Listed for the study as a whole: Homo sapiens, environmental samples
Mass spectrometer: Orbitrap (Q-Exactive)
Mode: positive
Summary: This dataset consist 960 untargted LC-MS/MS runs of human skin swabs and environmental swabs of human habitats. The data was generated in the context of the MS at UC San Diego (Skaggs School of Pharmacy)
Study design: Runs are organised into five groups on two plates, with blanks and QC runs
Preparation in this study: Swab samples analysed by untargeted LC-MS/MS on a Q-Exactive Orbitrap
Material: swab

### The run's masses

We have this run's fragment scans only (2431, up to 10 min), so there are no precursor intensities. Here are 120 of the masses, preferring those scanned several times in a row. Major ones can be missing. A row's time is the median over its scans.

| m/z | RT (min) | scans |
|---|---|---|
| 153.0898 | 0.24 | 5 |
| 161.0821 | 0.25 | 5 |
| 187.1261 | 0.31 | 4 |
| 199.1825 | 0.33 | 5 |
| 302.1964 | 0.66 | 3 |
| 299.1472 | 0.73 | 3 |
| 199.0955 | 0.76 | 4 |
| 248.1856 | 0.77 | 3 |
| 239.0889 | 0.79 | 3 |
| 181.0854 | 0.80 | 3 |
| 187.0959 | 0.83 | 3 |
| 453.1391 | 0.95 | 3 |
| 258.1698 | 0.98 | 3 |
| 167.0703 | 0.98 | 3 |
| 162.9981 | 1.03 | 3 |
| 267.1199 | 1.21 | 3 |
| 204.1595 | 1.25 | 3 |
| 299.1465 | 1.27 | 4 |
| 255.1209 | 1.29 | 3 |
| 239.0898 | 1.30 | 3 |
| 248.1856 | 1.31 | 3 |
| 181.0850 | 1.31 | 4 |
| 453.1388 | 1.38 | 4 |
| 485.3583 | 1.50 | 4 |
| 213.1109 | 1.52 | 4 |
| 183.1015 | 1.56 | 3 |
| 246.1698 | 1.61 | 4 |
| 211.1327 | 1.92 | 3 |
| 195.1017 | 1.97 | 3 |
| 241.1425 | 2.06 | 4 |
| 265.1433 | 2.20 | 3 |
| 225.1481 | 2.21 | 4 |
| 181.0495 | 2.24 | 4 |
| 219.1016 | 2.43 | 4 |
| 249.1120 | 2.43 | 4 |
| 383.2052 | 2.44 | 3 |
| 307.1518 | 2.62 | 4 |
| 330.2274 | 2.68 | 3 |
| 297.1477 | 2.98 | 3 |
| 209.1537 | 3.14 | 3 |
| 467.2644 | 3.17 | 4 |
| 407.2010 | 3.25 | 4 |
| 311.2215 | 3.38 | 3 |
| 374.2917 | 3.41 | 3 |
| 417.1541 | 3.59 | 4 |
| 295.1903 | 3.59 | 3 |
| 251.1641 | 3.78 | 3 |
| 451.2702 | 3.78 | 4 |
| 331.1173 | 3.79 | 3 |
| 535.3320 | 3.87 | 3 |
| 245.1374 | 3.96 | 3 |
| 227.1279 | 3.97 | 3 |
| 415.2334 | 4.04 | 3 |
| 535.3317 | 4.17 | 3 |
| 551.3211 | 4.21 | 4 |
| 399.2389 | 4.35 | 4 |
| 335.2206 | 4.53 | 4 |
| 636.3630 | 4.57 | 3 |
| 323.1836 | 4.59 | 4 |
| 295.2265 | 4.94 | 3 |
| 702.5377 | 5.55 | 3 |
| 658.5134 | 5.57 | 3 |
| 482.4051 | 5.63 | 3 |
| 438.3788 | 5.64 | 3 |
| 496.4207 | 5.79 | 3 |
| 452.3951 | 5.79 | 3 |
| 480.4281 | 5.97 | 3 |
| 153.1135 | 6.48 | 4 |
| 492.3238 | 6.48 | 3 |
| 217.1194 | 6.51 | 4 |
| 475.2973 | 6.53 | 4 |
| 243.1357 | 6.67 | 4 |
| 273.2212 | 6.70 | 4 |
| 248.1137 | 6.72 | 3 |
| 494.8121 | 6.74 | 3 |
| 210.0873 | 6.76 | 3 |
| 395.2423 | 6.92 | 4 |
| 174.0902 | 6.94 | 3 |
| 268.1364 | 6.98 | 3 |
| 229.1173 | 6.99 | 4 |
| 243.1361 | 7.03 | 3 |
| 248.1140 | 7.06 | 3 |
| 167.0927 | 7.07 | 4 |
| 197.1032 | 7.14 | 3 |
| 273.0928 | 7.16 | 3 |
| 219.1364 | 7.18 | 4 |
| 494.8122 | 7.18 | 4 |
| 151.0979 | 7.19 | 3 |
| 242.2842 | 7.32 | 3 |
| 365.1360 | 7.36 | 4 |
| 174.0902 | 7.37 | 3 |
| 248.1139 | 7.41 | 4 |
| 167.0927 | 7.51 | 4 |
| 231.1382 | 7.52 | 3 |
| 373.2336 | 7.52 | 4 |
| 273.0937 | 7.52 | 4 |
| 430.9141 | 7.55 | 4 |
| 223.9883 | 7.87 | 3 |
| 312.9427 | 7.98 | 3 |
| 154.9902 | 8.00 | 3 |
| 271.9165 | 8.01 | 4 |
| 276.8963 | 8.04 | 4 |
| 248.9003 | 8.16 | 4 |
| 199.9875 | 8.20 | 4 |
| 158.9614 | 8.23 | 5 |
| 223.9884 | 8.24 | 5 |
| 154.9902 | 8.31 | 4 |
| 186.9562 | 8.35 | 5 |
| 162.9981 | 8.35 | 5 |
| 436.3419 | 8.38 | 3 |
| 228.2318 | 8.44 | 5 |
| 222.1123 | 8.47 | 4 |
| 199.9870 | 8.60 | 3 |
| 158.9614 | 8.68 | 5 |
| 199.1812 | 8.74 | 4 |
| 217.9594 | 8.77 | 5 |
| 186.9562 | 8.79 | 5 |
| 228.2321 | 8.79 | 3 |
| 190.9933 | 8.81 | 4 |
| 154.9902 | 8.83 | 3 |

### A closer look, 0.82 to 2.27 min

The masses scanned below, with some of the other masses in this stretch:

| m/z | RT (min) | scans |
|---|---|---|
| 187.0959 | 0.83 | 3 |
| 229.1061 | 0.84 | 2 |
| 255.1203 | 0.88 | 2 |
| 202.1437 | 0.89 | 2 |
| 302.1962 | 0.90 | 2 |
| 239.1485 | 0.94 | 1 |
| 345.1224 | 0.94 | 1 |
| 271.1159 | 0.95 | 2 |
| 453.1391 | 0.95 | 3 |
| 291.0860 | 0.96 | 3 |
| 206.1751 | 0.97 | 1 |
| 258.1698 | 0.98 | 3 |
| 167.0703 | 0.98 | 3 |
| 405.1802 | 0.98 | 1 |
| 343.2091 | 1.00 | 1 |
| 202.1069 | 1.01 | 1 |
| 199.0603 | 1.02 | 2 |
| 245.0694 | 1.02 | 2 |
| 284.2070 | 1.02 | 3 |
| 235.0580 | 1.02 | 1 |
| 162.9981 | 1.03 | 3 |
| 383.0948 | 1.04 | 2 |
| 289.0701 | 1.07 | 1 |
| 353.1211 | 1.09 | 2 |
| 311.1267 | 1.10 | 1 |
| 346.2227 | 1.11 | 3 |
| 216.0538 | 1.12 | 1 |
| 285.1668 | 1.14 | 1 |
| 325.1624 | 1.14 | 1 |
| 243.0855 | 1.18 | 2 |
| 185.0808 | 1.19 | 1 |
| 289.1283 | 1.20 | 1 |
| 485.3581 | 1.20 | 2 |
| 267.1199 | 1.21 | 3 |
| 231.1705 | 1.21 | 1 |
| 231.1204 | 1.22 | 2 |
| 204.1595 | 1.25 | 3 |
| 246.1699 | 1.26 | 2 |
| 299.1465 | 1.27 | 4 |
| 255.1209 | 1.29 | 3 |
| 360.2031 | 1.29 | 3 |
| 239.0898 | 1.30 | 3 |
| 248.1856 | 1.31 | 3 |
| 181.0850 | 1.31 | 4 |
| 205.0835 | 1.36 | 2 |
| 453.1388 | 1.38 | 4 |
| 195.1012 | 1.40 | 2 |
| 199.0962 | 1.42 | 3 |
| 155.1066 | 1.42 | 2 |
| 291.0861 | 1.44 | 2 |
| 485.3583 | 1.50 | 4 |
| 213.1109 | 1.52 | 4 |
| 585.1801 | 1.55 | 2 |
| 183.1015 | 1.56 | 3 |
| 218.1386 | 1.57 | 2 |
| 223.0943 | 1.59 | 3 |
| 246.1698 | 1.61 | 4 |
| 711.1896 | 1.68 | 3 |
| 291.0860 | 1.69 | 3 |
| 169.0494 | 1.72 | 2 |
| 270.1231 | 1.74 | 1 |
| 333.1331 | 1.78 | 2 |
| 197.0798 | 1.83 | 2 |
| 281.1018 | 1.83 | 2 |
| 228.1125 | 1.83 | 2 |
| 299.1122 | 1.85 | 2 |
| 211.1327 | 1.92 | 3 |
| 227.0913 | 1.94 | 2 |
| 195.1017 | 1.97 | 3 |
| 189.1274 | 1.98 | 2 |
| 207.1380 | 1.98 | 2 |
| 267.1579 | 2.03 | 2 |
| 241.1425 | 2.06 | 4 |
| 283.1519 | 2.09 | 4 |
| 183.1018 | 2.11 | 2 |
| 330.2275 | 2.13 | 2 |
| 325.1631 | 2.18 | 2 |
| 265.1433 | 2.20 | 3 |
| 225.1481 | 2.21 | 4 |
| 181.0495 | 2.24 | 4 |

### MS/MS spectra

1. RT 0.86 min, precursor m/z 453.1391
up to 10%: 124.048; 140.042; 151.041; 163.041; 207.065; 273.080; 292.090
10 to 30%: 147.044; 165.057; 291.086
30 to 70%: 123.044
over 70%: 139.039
[M+H]+ of C21H24O11; a weak lead is Catechin 7-O-glucopyranoside, OCC1OC(Oc2cc(O)c3c(c2)OC(c2ccc(O)c(O)c2)C(O)C3)C(O)C(O)C1O or something close to it. (p = 0.50). Likely class: Flavonoids.
Peak formulas, by exact mass: 291.086 = C15H15O6+; 207.065 = C11H11O4+; 147.044 = C9H7O2+; 139.039 = C7H7O3+; 123.044 = C7H7O2+

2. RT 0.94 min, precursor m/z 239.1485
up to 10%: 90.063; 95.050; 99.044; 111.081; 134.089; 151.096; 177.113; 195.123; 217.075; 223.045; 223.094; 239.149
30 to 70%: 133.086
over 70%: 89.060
[M+H]+ of C10H22O6; best candidate, uncertain: pentaethylene glycol, OCCOCCOCCOCCOCCO. (p = 0.52).
Candidates for C10H22O6 [M+H]+, with the chance of each: pentaethylene glycol, OCCOCCOCCOCCOCCO: 0.52; not listed: 0.48
Peak formulas, by exact mass: 239.149 = precursor; 195.123 = C8H19O5+ (C2H4O lost); 177.113 = C8H17O4+ (C2H6O2 lost); 151.096 = C6H15O4+ (C4H8O2 lost); 133.086 = C6H13O3+; 89.060 = C4H9O2+

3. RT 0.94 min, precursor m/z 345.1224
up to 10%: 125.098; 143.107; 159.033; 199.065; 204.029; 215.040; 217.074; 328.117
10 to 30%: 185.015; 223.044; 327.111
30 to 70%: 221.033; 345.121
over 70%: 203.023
Losses from the precursor: H2O to 327.111. By mass alone: 143.107 C8H15O2+.

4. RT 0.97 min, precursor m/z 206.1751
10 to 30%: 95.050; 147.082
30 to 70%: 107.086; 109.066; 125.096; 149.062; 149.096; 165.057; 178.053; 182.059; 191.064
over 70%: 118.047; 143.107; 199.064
C10H24NO3+; most likely C10H20O3 as [M+NH4]+. No structure assigned. Much of the strong signal is not assigned to this ion.

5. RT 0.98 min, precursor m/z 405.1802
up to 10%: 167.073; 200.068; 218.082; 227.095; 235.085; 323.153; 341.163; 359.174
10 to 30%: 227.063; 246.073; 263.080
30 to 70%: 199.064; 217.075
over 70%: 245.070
Formula candidates: C16H29N4O6S+, score 0.14.

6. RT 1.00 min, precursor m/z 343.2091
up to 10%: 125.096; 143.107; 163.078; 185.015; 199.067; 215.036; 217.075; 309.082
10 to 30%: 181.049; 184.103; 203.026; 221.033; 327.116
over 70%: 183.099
Tentative composition C16H32NaO6+. (p = 0.85).
Peak formulas, by exact mass: 183.099 = C8H16NaO3+; 143.107 = C8H15O2+

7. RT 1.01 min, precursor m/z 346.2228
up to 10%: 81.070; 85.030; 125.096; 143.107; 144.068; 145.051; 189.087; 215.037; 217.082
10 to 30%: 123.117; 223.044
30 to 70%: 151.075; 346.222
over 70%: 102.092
C17H32NO6+; most likely C17H31NO6 as [M+H]+. No structure assigned. This scan alone may not settle the call. (p = 0.91).
Candidates for C17H31NO6 [M+H]+, with the chance of each: CC1(C)CC(O)CC(C)(C)N1CCOC(=O)CCC(=O)OCCO (in silico): 0.15; COC(=O)CC(OCCN1C(C)(C)CC(O)CC1(C)C)C(=O)OC: 0.04; not listed: 0.81
Peak formulas, by exact mass: 346.222 = precursor; 151.075 = C9H11O2+; 143.107 = C8H15O2+; 123.117 = C9H15+; 102.092 = C5H12NO+; 81.070 = C6H9+

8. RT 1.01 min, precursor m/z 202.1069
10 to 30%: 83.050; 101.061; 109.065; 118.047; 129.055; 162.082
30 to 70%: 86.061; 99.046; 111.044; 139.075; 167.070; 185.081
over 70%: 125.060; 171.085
C9H16NO4+; most likely C9H12O4 as [M+NH4]+. No structure assigned.

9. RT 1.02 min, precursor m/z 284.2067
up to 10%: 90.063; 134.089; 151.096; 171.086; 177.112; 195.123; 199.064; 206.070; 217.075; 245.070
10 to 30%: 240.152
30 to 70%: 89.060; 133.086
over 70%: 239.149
[M+NH4]+ of C12H26O6; best candidate, uncertain: 3,6,9,12,15-Pentaoxaheptadecan-1-ol, CCOCCOCCOCCOCCOCCO. (p = 0.54). Likely class: Organooxygen compounds.
Candidates for C12H26O6 [M+NH4]+, with the chance of each: 3,6,9,12,15-Pentaoxaheptadecan-1-ol, CCOCCOCCOCCOCCOCCO: 0.54; not listed: 0.46
Peak formulas, by exact mass: 239.149 = C10H23O6+ (C2H7N lost); 151.096 = C6H15O4+; 133.086 = C6H13O3+; 89.060 = C4H9O2+

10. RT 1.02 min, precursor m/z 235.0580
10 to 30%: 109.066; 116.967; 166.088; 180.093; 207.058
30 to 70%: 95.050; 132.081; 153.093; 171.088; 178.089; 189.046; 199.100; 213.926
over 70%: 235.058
By mass alone: 171.088 C6H11N4O2+, 95.050 C6H7O+.

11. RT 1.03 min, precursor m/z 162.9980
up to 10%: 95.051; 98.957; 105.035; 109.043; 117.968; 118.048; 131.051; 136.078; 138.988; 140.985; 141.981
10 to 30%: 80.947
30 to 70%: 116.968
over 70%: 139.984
Reads as inorganic or metal-containing ion. (p = 0.80)

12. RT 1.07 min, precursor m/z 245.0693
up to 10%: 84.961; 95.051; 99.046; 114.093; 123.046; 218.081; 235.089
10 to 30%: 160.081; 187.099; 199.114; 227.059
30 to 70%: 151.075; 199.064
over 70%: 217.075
Reads as metal adduct ion. This scan alone may not settle the call. (p = 0.83)

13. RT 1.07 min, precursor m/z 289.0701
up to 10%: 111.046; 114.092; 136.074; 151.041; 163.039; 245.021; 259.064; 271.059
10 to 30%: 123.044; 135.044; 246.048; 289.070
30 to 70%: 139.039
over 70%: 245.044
Tentative composition C15H13O6+. This scan alone may not settle the call. (p = 0.78).
Peak formulas, by exact mass: 289.070 = precursor; 245.044 = C13H9O5+ (C2H4O lost); 163.039 = C9H7O3+; 139.039 = C7H7O3+; 135.044 = C8H7O2+; 123.044 = C7H7O2+

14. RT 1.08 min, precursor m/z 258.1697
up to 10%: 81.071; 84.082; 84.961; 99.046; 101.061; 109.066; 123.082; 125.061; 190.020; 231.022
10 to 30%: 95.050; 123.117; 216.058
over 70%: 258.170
Tentative composition C13H24NO4+.

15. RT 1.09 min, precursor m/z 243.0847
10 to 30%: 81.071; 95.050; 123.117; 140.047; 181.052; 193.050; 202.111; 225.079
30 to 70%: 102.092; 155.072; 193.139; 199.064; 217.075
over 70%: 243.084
Tentative composition C9H16NaO6+. Another ion of the same compound would help confirm this. Much of the strong signal is not assigned to this ion.

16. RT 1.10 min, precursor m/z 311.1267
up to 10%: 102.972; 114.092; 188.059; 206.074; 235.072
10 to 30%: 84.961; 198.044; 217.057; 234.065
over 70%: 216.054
By mass alone: 114.092 C6H12NO+. Formula candidates: C14H20ClN4O2+, score 0.14.

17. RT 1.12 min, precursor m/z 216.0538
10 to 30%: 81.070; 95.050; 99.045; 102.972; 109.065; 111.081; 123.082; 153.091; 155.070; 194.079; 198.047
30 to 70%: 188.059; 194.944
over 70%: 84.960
Losses from the precursor: CO to 188.059. By mass alone: 155.070 C8H11O3+, 111.081 C7H11O+, 109.065 C7H9O+, 99.045 C5H7O2+, 95.050 C6H7O+, 81.070 C6H9+.

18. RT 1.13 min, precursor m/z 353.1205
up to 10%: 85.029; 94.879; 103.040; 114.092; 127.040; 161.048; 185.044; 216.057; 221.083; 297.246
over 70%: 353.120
Tentative composition C15H22NaO8+. This scan alone may not settle the call.

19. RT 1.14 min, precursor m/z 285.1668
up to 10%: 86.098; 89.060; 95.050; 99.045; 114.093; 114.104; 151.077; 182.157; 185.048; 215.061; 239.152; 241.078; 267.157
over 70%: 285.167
Losses from the precursor: H2O to 267.157. By mass alone: 89.060 C4H9O2+. Often a marker: 89.060 (polyethylene glycol unit); isomers are possible.

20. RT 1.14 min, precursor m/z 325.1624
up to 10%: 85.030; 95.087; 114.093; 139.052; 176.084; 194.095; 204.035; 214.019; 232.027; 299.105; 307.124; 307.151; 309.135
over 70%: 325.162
Tentative composition C15H26NaO6+. This scan alone may not settle the call.

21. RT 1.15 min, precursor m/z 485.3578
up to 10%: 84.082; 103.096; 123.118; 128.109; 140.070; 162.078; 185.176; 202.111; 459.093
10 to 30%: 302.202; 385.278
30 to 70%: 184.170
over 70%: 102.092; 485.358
C26H49N2O6+; most likely C26H48N2O6 as [M+H]+. No structure assigned. This scan alone may not settle the call. (p = 0.71).
Candidates for C26H48N2O6 [M+H]+, with the chance of each: CC1(C)CC(OC(=O)CCC(=O)OC2CC(C)(C)N(CCO)C(C)(C)C2)CC(C)(C)N1CCO: 0.18; CC(O)N1C(C)(C)CC(OC(=O)CCC(=O)OC2CC(C)(C)N(C(C)O)C(C)(C)C2)CC1(C)C: 0.04; not listed: 0.78
Peak formulas, by exact mass: 485.358 = precursor; 202.111 = C12H14N2O+•; 184.170 = C11H22NO+; 102.092 = C5H12NO+

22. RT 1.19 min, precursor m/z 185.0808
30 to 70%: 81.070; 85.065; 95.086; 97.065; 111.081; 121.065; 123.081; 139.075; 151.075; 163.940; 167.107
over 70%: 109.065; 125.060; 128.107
C9H13O4+; most likely C9H12O4 as [M+H]+. No structure assigned. (p = 0.76).
Peak formulas, by exact mass: 139.075 = C8H11O2+ (CH2O2 lost); 125.060 = C7H9O2+ (C2H4O2 lost); 121.065 = C8H9O+ (CH2O2 + H2O lost); 111.081 = C7H11O+ (C2H2O3 lost); 109.065 = C7H9O+ (C2H4O3 lost); 97.065 = C6H9O+ (C3H4O3 lost); 95.086 = C7H11+ (C2H2O4 lost); 85.065 = C5H9O+; 81.070 = C6H9+

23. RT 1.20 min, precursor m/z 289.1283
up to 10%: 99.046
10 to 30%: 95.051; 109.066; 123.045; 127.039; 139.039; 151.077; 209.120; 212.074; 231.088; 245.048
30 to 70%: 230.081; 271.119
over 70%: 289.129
Losses from the precursor: H2O to 271.119, C6H12O6 to 109.066. By mass alone: 139.039 C7H7O3+, 127.039 C6H7O3+, 123.045 C7H7O2+. Formula candidates: C14H17N4O3+, score 0.09.

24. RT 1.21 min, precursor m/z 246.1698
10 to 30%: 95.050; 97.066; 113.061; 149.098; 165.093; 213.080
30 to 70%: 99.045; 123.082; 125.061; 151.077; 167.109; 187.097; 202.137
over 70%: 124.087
Tentative composition C12H24NO4+.

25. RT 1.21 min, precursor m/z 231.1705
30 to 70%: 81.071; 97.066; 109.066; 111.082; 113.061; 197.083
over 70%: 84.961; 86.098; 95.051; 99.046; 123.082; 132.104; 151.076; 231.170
The ion is C11H23N2O3+. This scan alone may not settle the call. Much of the strong signal is not assigned to this ion.

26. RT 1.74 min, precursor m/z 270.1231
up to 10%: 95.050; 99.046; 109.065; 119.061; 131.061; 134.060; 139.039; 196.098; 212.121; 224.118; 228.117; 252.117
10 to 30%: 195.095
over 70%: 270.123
Tentative composition C15H16N3O2+. This scan alone may not settle the call.

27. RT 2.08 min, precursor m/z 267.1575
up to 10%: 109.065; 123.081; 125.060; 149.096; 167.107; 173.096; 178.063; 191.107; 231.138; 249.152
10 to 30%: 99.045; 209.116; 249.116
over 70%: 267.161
By mass alone: 149.096 C10H13O+, 125.060 C7H9O2+, 99.045 C5H7O2+.

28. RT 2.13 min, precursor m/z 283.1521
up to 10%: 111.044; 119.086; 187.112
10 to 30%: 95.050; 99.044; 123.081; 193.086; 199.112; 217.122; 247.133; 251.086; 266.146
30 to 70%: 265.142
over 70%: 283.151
Tentative composition C13H24NaO5+. This scan alone may not settle the call. (p = 0.80).
Peak formulas, by exact mass: 283.151 = precursor; 265.142 = C13H22NaO4+ (H2O lost); 187.112 = C13H15O+; 119.086 = C9H11+; 111.044 = C6H7O2+; 99.044 = C5H7O2+; 95.050 = C6H7O+

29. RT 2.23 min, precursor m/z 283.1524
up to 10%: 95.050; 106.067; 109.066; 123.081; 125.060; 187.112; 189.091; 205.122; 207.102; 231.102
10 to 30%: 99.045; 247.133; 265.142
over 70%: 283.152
C13H24NaO5+; most likely C13H24O5 as [M+Na]+. No structure assigned. This scan alone may not settle the call. (p = 0.72).
Peak formulas, by exact mass: 283.152 = precursor; 265.142 = C13H22NaO4+ (H2O lost); 205.122 = C13H17O2+; 187.112 = C13H15O+; 125.060 = C7H9O2+; 99.045 = C5H7O2+; 95.050 = C6H7O+

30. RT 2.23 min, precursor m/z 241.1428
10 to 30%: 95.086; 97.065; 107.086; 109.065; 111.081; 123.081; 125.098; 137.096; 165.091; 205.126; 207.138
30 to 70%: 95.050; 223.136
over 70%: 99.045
C13H21O4+; most likely C13H20O4 as [M+H]+. No structure assigned. (p = 0.82).
Peak formulas, by exact mass: 165.091 = C10H13O2+ (C3H8O2 lost); 137.096 = C9H13O+; 111.081 = C7H11O+; 109.065 = C7H9O+; 107.086 = C8H11+; 99.045 = C5H7O2+; 97.065 = C6H9O+; 95.086 = C7H11+; 95.050 = C6H7O+

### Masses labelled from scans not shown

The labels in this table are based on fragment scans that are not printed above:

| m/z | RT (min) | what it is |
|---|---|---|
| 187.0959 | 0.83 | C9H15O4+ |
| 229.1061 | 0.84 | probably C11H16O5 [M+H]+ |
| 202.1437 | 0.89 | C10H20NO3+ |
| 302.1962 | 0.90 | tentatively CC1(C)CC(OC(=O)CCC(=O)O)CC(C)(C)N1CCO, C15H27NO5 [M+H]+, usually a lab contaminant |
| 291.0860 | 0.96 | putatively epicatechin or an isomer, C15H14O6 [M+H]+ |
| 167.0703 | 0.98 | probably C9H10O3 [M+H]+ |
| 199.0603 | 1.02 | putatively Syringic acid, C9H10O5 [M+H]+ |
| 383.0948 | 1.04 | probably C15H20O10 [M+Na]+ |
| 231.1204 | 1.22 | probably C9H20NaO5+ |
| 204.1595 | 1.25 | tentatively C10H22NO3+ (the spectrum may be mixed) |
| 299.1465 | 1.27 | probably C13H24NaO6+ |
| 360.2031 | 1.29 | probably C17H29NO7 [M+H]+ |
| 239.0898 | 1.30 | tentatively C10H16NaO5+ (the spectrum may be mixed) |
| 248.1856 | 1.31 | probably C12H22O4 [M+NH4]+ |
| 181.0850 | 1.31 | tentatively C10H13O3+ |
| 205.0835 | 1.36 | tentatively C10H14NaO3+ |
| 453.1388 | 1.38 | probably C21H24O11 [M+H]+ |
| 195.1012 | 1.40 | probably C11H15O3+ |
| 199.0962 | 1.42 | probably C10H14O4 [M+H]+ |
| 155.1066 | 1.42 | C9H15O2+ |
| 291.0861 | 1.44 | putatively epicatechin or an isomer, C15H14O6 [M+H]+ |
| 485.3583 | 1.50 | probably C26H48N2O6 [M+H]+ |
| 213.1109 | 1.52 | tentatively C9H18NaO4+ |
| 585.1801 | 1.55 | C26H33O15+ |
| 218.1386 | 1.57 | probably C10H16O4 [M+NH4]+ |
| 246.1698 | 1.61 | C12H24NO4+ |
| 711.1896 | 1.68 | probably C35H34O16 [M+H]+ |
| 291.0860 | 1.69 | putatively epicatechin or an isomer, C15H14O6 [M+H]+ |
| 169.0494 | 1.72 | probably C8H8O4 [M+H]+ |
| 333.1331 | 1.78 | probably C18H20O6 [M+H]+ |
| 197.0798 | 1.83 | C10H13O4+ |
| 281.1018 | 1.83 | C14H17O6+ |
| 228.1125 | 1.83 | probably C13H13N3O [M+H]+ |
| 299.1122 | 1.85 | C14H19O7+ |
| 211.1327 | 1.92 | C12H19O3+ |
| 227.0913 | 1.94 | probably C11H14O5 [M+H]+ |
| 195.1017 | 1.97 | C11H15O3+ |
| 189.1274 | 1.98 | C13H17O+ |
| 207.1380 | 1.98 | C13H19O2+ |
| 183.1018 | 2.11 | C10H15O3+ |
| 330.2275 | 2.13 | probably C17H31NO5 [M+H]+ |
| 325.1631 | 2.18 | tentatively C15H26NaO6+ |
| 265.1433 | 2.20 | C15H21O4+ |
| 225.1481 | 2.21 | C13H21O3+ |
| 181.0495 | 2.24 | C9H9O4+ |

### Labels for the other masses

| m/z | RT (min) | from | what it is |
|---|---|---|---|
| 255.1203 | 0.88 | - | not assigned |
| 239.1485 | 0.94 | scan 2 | tentatively pentaethylene glycol, C10H22O6 [M+H]+, usually a lab contaminant |
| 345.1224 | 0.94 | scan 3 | not assigned |
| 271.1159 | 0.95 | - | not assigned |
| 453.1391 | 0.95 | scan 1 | tentatively Catechin 7-O-glucopyranoside or an isomer, C21H24O11 [M+H]+ |
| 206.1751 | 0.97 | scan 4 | probably C10H20O3 [M+NH4]+ (the spectrum may be mixed) |
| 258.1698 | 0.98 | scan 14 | tentatively C13H24NO4+ |
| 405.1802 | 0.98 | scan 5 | not assigned |
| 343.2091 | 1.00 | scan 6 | tentatively C16H32NaO6+ |
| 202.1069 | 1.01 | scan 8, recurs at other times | probably C9H12O4 [M+NH4]+ (perhaps background, or a peak's tail) |
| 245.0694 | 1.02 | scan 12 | probably a metal adduct ion |
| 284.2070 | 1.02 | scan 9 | tentatively 3,6,9,12,15-Pentaoxaheptadecan-1-ol, C12H26O6 [M+NH4]+, usually a lab contaminant |
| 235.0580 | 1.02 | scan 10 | not assigned |
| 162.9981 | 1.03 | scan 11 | probably an inorganic or metal-containing ion |
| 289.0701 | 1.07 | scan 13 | tentatively C15H13O6+ |
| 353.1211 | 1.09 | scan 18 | tentatively C15H22NaO8+ |
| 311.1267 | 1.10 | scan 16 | not assigned |
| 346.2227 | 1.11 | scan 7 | probably C17H31NO6 [M+H]+ |
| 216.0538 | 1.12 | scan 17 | not assigned |
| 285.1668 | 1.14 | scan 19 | not assigned |
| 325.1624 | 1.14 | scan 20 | tentatively C15H26NaO6+ |
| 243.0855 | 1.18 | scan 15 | tentatively C9H16NaO6+ (the spectrum may be mixed) |
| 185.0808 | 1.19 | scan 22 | probably C9H12O4 [M+H]+ |
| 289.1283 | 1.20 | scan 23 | not assigned |
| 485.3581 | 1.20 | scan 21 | probably C26H48N2O6 [M+H]+ |
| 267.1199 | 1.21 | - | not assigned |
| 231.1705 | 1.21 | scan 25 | probably C11H23N2O3+ (the spectrum may be mixed) |
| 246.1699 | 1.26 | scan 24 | tentatively C12H24NO4+ |
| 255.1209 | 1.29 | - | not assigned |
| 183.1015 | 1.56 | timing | probably [M+H-H2O]+ of the molecule that gives 218.1386 (C10H16O4) |
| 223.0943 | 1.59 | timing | probably [M+Na]+ of the molecule that gives 218.1386 (C10H16O4) |
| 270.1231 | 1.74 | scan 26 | tentatively C15H16N3O2+ |
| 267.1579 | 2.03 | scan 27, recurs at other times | not assigned (perhaps background, or a peak's tail) |
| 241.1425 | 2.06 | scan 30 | probably C13H20O4 [M+H]+ |
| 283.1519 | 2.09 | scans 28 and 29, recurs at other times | probably C13H24O5 [M+Na]+ (perhaps background, or a peak's tail) |

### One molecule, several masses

- At 1.57 min, 3 masses probably come from one molecule, C10H16O4: 218.1386 [M+NH4]+, 223.0943 [M+Na]+ and 183.1015 [M+H-H2O]+.